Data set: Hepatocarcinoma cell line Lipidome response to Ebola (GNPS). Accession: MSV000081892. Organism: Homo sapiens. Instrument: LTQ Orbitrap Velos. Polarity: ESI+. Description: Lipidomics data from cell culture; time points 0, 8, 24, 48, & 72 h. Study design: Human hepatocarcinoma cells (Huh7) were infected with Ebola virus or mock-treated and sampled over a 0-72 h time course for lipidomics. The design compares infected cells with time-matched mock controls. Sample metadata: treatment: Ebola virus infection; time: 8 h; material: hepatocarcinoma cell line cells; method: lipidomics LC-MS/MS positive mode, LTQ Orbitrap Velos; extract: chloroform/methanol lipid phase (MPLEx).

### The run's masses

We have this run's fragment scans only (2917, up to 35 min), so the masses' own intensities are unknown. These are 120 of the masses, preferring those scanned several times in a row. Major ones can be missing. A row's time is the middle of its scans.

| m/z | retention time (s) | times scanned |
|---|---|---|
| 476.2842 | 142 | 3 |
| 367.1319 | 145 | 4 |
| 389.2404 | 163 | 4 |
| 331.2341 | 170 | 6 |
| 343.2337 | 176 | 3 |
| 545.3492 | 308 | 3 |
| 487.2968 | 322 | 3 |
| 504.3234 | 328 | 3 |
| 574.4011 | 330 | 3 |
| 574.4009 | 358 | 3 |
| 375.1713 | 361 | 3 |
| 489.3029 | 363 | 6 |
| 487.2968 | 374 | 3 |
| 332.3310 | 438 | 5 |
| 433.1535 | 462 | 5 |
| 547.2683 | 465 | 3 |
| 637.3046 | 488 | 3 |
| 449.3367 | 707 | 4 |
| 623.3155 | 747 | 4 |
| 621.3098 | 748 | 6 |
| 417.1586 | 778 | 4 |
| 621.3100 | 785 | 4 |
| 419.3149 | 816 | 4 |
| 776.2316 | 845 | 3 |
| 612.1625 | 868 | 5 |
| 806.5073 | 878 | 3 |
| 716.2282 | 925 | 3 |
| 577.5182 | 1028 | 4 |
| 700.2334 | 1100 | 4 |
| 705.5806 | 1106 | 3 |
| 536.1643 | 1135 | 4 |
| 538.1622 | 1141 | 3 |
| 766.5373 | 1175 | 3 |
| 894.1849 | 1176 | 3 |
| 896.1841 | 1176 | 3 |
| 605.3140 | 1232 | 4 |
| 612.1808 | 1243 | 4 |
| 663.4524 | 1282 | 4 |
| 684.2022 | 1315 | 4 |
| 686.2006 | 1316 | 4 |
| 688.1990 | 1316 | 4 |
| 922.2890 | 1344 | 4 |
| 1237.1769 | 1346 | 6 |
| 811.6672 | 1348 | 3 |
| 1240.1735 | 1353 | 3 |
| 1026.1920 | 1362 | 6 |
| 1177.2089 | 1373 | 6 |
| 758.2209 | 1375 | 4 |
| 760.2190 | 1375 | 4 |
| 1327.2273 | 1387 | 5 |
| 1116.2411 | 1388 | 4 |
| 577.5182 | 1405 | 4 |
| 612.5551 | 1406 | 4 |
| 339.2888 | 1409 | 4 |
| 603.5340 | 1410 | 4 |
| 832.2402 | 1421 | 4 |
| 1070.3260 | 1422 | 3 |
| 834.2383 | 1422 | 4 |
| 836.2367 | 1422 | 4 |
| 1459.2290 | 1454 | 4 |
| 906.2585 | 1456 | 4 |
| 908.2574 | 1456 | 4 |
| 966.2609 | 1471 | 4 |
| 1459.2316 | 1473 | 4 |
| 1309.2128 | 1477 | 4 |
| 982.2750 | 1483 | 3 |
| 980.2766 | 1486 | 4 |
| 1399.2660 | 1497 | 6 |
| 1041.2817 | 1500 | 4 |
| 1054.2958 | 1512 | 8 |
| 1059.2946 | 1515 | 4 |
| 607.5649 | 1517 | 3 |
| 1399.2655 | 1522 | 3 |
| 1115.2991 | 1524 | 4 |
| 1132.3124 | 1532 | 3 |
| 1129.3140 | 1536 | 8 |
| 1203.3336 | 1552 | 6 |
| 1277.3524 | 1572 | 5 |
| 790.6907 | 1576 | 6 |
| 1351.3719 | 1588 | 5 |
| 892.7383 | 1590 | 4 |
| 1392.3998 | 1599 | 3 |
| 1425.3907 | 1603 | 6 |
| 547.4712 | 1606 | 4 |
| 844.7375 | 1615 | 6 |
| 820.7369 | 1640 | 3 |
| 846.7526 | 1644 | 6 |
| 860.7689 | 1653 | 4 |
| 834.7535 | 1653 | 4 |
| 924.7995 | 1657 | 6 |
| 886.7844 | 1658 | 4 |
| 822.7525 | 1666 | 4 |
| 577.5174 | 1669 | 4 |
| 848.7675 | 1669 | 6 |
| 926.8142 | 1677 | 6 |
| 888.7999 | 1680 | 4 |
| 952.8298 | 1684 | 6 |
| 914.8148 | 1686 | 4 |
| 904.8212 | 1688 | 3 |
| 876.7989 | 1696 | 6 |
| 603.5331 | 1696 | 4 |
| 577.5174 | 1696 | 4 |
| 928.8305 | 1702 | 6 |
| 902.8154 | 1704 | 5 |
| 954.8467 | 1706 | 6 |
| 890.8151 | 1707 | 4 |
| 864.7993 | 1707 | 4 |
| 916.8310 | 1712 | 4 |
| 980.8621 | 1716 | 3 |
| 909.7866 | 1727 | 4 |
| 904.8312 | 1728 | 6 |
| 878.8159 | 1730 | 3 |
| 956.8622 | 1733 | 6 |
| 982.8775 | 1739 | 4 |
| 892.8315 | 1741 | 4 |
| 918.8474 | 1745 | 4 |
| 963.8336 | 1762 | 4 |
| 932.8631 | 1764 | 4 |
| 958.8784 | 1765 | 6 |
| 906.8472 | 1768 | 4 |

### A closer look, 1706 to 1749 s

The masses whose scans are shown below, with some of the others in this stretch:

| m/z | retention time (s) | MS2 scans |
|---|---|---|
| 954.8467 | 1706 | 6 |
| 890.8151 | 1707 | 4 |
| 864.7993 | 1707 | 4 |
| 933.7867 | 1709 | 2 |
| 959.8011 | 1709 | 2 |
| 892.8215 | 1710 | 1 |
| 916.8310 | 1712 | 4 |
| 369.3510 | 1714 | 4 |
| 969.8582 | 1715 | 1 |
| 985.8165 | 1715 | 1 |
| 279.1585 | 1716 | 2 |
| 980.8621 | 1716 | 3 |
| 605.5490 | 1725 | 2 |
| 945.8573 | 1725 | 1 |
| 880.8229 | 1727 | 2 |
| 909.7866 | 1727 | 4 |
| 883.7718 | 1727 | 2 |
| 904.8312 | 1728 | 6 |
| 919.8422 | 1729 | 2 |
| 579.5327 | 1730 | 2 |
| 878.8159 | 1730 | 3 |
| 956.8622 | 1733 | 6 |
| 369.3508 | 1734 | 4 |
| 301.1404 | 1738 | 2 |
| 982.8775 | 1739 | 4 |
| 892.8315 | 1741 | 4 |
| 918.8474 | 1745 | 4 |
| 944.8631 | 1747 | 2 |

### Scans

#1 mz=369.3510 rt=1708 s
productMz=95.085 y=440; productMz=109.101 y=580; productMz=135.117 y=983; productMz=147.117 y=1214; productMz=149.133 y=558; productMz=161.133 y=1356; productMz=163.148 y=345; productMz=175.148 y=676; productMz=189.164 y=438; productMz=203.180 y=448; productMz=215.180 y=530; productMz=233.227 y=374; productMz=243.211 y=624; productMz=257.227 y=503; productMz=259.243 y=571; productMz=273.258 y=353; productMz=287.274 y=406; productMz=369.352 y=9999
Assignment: The ion is C27H45+.
Peak assignments: 95.085 C7H11+ | 109.101 C8H13+ | 135.117 C10H15+ | 147.117 C11H15+ | 149.133 C11H17+ | 161.133 C12H17+ | 163.148 C12H19+ | 175.148 C13H19+ | 189.164 C14H21+ | 203.180 C15H23+ | 215.180 C16H23+ | 233.227 C17H29+ | 243.211 C18H27+ | 257.227 C19H29+ | 259.243 C19H31+ | 273.258 C20H33+ | 287.274 C21H35+ | 369.352 C27H45+ (precursor)

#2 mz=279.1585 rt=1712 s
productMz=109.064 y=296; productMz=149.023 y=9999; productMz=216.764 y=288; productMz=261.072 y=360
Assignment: C16H23O4+; most likely C16H22O4 as [M+H]+. No structure assigned. Likely class: Benzene and substituted derivatives.
Ranked candidates for C16H22O4 [M+H]+: Diisobutyl phthalate, CC(C)COC(=O)c1ccccc1C(=O)OCC(C)C 0.32 | Dibutyl phthalate, CCCCOC(=O)c1ccccc1C(=O)OCCCC 0.10 | MEHP, CCCCC(CC)COC(=O)c1ccccc1C(=O)O 0.05 | Octyl hydrogen phthalate, CCCCCCCCOC(=O)c1ccccc1C(=O)O 0.05 | 2-Methyl butyl propyl phthalate, CCCOC(=O)c1ccccc1C(=O)OCC(C)CC 0.04 | other 0.44
Peak assignments: 149.023 C8H5O3+

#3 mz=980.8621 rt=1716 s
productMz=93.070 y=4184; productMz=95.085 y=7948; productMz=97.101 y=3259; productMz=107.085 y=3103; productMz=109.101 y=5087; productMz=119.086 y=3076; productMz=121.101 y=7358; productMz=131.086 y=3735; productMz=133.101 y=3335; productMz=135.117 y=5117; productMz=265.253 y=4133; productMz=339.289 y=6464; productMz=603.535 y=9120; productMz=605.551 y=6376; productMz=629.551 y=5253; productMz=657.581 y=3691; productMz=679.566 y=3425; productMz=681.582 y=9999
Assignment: Lipid: TG 60:6 (C63H110O6, [M+NH4]+).
Peak assignments: 93.070 C7H9+ | 95.085 C7H11+ | 97.101 C7H13+ | 107.085 C8H11+ | 109.101 C8H13+ | 119.086 C9H11+ | 121.101 C9H13+ | 131.086 C10H11+ | 133.101 C10H13+ | 135.117 C10H15+ | 265.253 C18H33O+ | 339.289 C21H39O3+ | 603.535 C39H71O4+ | 605.551 C39H73O4+ | 629.551 C41H73O4+ | 657.581 C43H77O4+ | 679.566 C45H75O4+ | 681.582 C45H77O4+

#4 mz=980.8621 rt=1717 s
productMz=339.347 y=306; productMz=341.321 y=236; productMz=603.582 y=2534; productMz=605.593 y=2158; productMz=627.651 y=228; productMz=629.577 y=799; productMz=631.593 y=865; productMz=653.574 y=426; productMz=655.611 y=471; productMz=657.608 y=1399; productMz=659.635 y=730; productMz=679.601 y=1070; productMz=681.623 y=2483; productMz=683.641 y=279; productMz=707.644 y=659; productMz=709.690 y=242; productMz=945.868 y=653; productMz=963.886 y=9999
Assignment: The ion is C63H114NO6+. This scan alone may not settle the call. Some main peaks are unassigned, so the spectrum may be mixed.

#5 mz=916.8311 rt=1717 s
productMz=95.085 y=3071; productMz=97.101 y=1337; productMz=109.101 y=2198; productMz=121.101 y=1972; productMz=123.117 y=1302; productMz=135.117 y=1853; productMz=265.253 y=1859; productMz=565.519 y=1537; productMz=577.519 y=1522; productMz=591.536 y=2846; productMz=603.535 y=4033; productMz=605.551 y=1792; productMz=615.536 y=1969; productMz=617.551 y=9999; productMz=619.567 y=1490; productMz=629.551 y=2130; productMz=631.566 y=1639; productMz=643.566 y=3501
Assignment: [M+NH4]+ of TG 55:3, C58H106O6 (rule-based lipid annotation).
Peak assignments: 95.085 C7H11+ | 97.101 C7H13+ | 109.101 C8H13+ | 121.101 C9H13+ | 123.117 C9H15+ | 135.117 C10H15+ | 265.253 C18H33O+ | 565.519 C36H69O4+ | 577.519 C37H69O4+ | 591.536 C38H71O4+ | 603.535 C39H71O4+ | 605.551 C39H73O4+ | 615.536 C40H71O4+ | 617.551 C40H73O4+ | 619.567 C40H75O4+ | 629.551 C41H73O4+ | 631.566 C41H75O4+ | 643.566 C42H75O4+

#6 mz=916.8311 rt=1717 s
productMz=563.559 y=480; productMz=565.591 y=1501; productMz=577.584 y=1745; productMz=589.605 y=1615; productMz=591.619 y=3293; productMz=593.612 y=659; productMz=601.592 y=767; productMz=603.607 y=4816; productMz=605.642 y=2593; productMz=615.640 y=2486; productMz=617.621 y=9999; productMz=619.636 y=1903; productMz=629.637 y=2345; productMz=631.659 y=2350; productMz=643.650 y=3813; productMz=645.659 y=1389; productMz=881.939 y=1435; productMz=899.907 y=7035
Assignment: Tentative composition C58H110NO6+.

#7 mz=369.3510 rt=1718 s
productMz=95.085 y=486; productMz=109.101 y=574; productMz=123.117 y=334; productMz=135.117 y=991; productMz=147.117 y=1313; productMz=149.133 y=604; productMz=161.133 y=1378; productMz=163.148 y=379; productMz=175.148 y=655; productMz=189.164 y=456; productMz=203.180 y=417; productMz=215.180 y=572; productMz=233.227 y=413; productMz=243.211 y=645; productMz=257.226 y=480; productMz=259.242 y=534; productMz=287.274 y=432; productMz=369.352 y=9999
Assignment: The ion is C27H45+.
Peak assignments: 95.085 C7H11+ | 109.101 C8H13+ | 123.117 C9H15+ | 135.117 C10H15+ | 147.117 C11H15+ | 149.133 C11H17+ | 161.133 C12H17+ | 163.148 C12H19+ | 175.148 C13H19+ | 189.164 C14H21+ | 203.180 C15H23+ | 215.180 C16H23+ | 233.227 C17H29+ | 243.211 C18H27+ | 257.226 C19H29+ | 259.242 C19H31+ | 287.274 C21H35+ | 369.352 C27H45+ (precursor)

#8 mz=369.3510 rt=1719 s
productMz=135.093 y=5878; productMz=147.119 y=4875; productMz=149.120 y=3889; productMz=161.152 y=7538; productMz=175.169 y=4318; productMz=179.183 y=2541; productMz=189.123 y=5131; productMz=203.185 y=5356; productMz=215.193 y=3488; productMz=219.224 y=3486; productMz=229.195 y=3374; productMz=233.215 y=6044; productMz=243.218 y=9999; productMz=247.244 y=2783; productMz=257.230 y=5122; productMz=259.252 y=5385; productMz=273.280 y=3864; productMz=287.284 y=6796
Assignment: Tentative composition C27H45+. This scan alone may not settle the call. Some main peaks are unassigned, so the spectrum may be mixed.

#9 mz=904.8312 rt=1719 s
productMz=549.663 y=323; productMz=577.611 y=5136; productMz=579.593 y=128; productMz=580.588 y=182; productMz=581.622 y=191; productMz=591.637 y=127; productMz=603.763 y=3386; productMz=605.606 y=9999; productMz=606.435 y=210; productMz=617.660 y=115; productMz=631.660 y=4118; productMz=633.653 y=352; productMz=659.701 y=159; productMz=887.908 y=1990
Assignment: Tentative composition C57H110NO6+. This scan alone may not settle the call.

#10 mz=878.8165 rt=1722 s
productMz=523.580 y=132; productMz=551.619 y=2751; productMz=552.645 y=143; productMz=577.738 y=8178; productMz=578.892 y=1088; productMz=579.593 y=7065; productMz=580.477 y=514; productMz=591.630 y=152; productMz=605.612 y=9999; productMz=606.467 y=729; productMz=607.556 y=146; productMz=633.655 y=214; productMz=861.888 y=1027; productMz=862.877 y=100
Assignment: Tentative composition C55H108NO6+.

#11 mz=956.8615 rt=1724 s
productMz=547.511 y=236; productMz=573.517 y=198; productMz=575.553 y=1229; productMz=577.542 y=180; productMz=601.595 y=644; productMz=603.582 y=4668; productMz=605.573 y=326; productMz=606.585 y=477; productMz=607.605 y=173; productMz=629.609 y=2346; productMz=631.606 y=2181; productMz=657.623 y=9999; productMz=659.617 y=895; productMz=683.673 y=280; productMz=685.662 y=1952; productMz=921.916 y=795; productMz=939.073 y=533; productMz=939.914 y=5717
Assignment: Tentative composition C61H114NO6+.

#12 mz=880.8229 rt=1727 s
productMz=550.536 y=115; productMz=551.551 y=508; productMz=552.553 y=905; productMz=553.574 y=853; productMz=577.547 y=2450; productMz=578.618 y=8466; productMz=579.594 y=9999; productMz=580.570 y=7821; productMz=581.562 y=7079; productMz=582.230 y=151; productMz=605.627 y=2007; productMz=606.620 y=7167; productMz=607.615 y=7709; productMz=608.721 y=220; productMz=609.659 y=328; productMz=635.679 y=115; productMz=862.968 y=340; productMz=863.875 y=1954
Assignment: Tentative composition C55H108NO6+. What was isolated is the M+2 isotope of that ion.

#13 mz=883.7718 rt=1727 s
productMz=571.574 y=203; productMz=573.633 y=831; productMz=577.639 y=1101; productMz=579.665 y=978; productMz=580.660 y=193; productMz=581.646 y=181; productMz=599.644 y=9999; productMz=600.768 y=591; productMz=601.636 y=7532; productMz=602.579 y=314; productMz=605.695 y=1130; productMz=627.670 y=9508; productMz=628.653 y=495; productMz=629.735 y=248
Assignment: The ion is C55H104NaO6+. This scan alone may not settle the call.

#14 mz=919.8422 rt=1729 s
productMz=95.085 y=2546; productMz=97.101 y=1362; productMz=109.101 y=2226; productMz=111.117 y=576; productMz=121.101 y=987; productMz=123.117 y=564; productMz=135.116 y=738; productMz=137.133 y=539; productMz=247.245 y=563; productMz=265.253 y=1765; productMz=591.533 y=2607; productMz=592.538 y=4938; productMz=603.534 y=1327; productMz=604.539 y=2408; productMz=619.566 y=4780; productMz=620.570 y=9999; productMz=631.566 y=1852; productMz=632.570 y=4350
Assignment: Tentative composition C57H111N2O6+. Another ion of the same compound would help confirm this.
Peak assignments: 95.085 C7H11+ | 97.101 C7H13+ | 109.101 C8H13+ | 111.117 C8H15+ | 121.101 C9H13+ | 123.117 C9H15+ | 135.116 C10H15+ | 137.133 C10H17+ | 265.253 C18H33O+ | 603.534 C39H71O4+ | 619.566 C40H75O4+ | 631.566 C41H75O4+

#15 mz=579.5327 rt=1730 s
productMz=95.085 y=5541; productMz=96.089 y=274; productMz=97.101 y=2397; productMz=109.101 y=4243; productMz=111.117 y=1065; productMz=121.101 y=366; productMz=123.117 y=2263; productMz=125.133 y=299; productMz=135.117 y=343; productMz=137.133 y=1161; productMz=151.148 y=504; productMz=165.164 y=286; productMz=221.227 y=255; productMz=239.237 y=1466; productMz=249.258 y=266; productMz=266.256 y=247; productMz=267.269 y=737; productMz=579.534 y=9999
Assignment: Tentative composition C37H71O4+.
Peak assignments: 95.085 C7H11+ | 97.101 C7H13+ | 109.101 C8H13+ | 111.117 C8H15+ | 121.101 C9H13+ | 123.117 C9H15+ | 125.133 C9H17+ | 135.117 C10H15+ | 137.133 C10H17+ | 151.148 C11H19+ | 165.164 C12H21+ | 221.227 C16H29+ | 239.237 C16H31O+ | 249.258 C18H33+ | 267.269 C18H35O+ | 579.534 C37H71O4+ (precursor)

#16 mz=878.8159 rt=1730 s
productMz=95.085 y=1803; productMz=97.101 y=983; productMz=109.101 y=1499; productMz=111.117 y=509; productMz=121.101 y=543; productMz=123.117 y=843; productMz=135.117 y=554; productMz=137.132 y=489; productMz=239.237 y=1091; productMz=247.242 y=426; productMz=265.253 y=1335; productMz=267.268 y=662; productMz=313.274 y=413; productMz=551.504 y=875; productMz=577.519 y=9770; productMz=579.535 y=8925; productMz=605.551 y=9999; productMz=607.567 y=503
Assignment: Level 3: TG 52:1 | C55H104O6 | [M+NH4]+.
Peak assignments: 95.085 C7H11+ | 97.101 C7H13+ | 109.101 C8H13+ | 111.117 C8H15+ | 121.101 C9H13+ | 123.117 C9H15+ | 135.117 C10H15+ | 137.132 C10H17+ | 239.237 C16H31O+ | 247.242 C18H31+ | 265.253 C18H33O+ | 267.268 C18H35O+ | 313.274 C19H37O3+ | 551.504 C35H67O4+ | 577.519 C37H69O4+ | 579.535 C37H71O4+ | 605.551 C39H73O4+ | 607.567 C39H75O4+

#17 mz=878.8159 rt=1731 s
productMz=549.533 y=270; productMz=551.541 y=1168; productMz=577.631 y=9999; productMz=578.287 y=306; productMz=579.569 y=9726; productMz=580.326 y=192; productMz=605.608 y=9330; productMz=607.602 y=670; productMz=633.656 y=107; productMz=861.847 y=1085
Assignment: Tentative composition C55H108NO6+. This scan alone may not settle the call.

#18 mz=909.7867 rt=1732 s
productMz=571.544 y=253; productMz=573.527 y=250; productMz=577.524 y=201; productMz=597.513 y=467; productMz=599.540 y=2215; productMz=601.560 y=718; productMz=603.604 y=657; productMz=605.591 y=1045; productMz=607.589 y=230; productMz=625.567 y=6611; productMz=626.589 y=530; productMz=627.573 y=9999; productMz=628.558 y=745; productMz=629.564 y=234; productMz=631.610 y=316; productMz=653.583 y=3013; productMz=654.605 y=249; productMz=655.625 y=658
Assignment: C57H106NaO6+; most likely C57H106O6 as [M+Na]+. No structure assigned. This scan alone may not settle the call.
Peak assignments: 599.540 C40H71O3+ | 603.604 C39H80NaO2+ | 627.573 C42H75O3+ | 653.583 C42H78NaO3+ | 655.625 C41H83O5+

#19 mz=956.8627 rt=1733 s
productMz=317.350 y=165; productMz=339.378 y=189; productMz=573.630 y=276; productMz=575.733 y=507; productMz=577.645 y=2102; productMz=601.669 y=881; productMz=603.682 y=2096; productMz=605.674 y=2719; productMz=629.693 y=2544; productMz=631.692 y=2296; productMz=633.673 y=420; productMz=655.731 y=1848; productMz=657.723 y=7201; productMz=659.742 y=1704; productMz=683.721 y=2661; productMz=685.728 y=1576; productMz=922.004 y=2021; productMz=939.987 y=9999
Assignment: Tentative composition C61H114NO6+.

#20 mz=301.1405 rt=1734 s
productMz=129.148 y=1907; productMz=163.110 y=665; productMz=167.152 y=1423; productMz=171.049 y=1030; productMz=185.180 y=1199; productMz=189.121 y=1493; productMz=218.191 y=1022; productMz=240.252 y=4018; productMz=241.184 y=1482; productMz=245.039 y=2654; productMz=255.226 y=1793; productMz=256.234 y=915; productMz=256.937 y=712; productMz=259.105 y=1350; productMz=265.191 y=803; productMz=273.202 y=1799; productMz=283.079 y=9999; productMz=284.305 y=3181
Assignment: The ion is C16H22NaO4+. Another ion of the same compound would help confirm this. Some main peaks are unassigned, so the spectrum may be mixed.

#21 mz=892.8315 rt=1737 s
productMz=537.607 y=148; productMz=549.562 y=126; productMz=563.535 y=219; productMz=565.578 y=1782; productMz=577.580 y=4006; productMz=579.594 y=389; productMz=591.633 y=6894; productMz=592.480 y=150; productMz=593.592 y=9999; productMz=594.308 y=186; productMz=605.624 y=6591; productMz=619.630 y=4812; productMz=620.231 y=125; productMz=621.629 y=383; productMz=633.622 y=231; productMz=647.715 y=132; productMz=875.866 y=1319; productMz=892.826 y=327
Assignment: The ion is C56H110NO6+. This scan alone may not settle the call.
Peak assignments: 605.624 C41H81O2+ | 892.826 C56H110NO6+ (precursor)

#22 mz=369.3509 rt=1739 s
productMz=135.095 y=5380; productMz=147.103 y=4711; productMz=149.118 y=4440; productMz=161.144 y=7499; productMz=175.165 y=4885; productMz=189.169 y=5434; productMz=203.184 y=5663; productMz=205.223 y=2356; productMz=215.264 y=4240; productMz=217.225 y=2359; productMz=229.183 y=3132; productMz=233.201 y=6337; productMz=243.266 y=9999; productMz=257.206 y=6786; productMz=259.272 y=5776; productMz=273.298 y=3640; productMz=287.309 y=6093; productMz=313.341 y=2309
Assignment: Tentative composition C27H45+. This scan alone may not settle the call. Some main peaks are unassigned, so the spectrum may be mixed.

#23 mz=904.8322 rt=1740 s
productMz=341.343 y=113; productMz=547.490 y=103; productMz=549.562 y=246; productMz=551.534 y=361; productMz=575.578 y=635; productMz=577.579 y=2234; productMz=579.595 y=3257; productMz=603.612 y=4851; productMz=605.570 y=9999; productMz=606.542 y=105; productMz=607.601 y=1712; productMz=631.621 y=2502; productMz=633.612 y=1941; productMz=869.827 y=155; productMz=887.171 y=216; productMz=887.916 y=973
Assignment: Appears at about the same time as scan 18, and together they fit one molecule, C57H106O6, as [M+Na]+ there and [M+NH4]+ here. So this ion is probably C57H110NO6+.

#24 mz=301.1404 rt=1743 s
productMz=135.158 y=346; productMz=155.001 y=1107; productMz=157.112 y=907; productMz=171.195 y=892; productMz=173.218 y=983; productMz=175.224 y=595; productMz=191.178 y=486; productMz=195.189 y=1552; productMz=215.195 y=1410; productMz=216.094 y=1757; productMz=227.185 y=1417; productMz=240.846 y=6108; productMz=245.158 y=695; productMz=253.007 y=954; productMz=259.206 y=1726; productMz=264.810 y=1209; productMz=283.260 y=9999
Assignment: The ion is C16H22NaO4+. Another ion of the same compound would help confirm this. Some main peaks are unassigned, so the spectrum may be mixed.

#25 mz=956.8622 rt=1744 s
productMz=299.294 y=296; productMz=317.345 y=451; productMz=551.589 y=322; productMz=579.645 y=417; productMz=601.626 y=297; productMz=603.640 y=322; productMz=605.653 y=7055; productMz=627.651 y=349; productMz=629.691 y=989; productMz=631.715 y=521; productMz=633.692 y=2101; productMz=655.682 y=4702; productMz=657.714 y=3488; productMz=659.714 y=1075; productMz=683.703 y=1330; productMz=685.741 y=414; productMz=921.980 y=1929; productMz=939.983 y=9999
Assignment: Tentative composition C61H114NO6+.

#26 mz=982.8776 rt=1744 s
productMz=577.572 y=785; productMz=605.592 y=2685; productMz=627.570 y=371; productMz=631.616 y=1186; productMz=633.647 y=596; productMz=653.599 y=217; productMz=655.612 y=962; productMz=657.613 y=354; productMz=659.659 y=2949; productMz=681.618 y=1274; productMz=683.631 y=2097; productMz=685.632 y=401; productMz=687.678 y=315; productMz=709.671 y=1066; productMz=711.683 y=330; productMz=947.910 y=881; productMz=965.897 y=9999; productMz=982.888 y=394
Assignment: Tentative composition C63H116NO6+. This scan alone may not settle the call.
Peak assignments: 577.572 C42H73+ | 605.592 C43H75N+• | 631.616 C46H79+ | 681.618 C46H81O3+ | 683.631 C46H83O3+ | 685.632 C42H85O6+ | 709.671 C45H89O5+ | 982.888 C63H116NO6+ (precursor)

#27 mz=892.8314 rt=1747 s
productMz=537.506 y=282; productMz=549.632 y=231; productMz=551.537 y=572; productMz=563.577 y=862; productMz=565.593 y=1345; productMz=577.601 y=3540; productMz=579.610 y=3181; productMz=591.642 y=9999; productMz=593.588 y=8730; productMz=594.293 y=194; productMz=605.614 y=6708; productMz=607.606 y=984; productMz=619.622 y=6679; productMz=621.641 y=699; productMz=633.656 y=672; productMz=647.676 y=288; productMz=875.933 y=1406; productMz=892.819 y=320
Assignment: C56H110NO6+; most likely C56H106O6 as [M+NH4]+. No structure assigned. Likely class: Glycerolipids. This scan alone may not settle the call.
Peak assignments: 563.577 C38H75O2+ | 565.593 C38H77O2+ | 579.610 C39H79O2+ | 591.642 C41H83O+ | 593.588 C39H77O3+ | 633.656 C43H85O2+

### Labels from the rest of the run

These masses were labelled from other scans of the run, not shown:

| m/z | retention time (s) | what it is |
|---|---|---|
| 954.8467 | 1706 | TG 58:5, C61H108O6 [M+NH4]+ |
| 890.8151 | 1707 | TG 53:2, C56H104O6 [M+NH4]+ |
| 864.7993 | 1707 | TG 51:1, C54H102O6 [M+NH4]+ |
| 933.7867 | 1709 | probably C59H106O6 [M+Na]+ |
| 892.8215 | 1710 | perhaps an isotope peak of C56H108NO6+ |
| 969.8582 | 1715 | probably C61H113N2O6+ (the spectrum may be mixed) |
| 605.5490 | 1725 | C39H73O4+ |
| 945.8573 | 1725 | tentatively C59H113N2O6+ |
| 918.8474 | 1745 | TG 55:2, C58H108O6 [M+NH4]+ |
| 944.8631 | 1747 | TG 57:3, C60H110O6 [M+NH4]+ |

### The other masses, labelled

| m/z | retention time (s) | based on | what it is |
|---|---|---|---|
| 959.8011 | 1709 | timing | probably [M+Na]+ of the molecule that gives 954.8467 (TG 58:5) |
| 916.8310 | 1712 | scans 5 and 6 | TG 55:3, C58H106O6 [M+NH4]+ |
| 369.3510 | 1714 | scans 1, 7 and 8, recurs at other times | C27H45+ (perhaps background, or a peak's tail) |
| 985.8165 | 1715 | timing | probably [M+Na]+ of the molecule that gives 980.8621 (TG 60:6) |
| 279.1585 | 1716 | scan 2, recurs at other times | probably C16H22O4 [M+H]+ (perhaps background, or a peak's tail) |
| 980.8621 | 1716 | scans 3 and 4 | TG 60:6, C63H110O6 [M+NH4]+ |
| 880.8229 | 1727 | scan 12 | perhaps an isotope peak of C55H108NO6+ |
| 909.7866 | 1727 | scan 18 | probably C57H106O6 [M+Na]+ |
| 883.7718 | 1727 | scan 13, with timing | probably [M+Na]+ of the molecule that gives 878.8159 (TG 52:1) |
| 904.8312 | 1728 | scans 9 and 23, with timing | probably [M+NH4]+ of the molecule that gives 909.7866 (C57H106O6) |
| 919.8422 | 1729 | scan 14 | tentatively C57H111N2O6+ |
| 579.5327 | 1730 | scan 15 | tentatively C37H71O4+ |
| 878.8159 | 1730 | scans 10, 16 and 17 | TG 52:1, C55H104O6 [M+NH4]+ |
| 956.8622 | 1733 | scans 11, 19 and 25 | tentatively C61H114NO6+ |
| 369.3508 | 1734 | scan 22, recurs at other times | tentatively C27H45+ (the spectrum may be mixed) (perhaps background, or a peak's tail) |
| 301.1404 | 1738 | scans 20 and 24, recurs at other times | probably C16H22NaO4+ (the spectrum may be mixed) (perhaps background, or a peak's tail) |
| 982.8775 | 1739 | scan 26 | tentatively C63H116NO6+ |
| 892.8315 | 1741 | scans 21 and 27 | probably C56H106O6 [M+NH4]+ |

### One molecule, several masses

- At 1706 s, 2 masses probably come from one molecule, TG 58:5 (C61H108O6): 954.8467 [M+NH4]+ and 959.8011 [M+Na]+.
- At 1716 s, 2 masses probably come from one molecule, TG 60:6 (C63H110O6): 980.8621 [M+NH4]+ and 985.8165 [M+Na]+.
- At 1727 s, 2 masses probably come from one molecule, C57H106O6: 909.7866 [M+Na]+ and 904.8312 [M+NH4]+.
- At 1730 s, 2 masses probably come from one molecule, TG 52:1 (C55H104O6): 878.8159 [M+NH4]+ and 883.7718 [M+Na]+.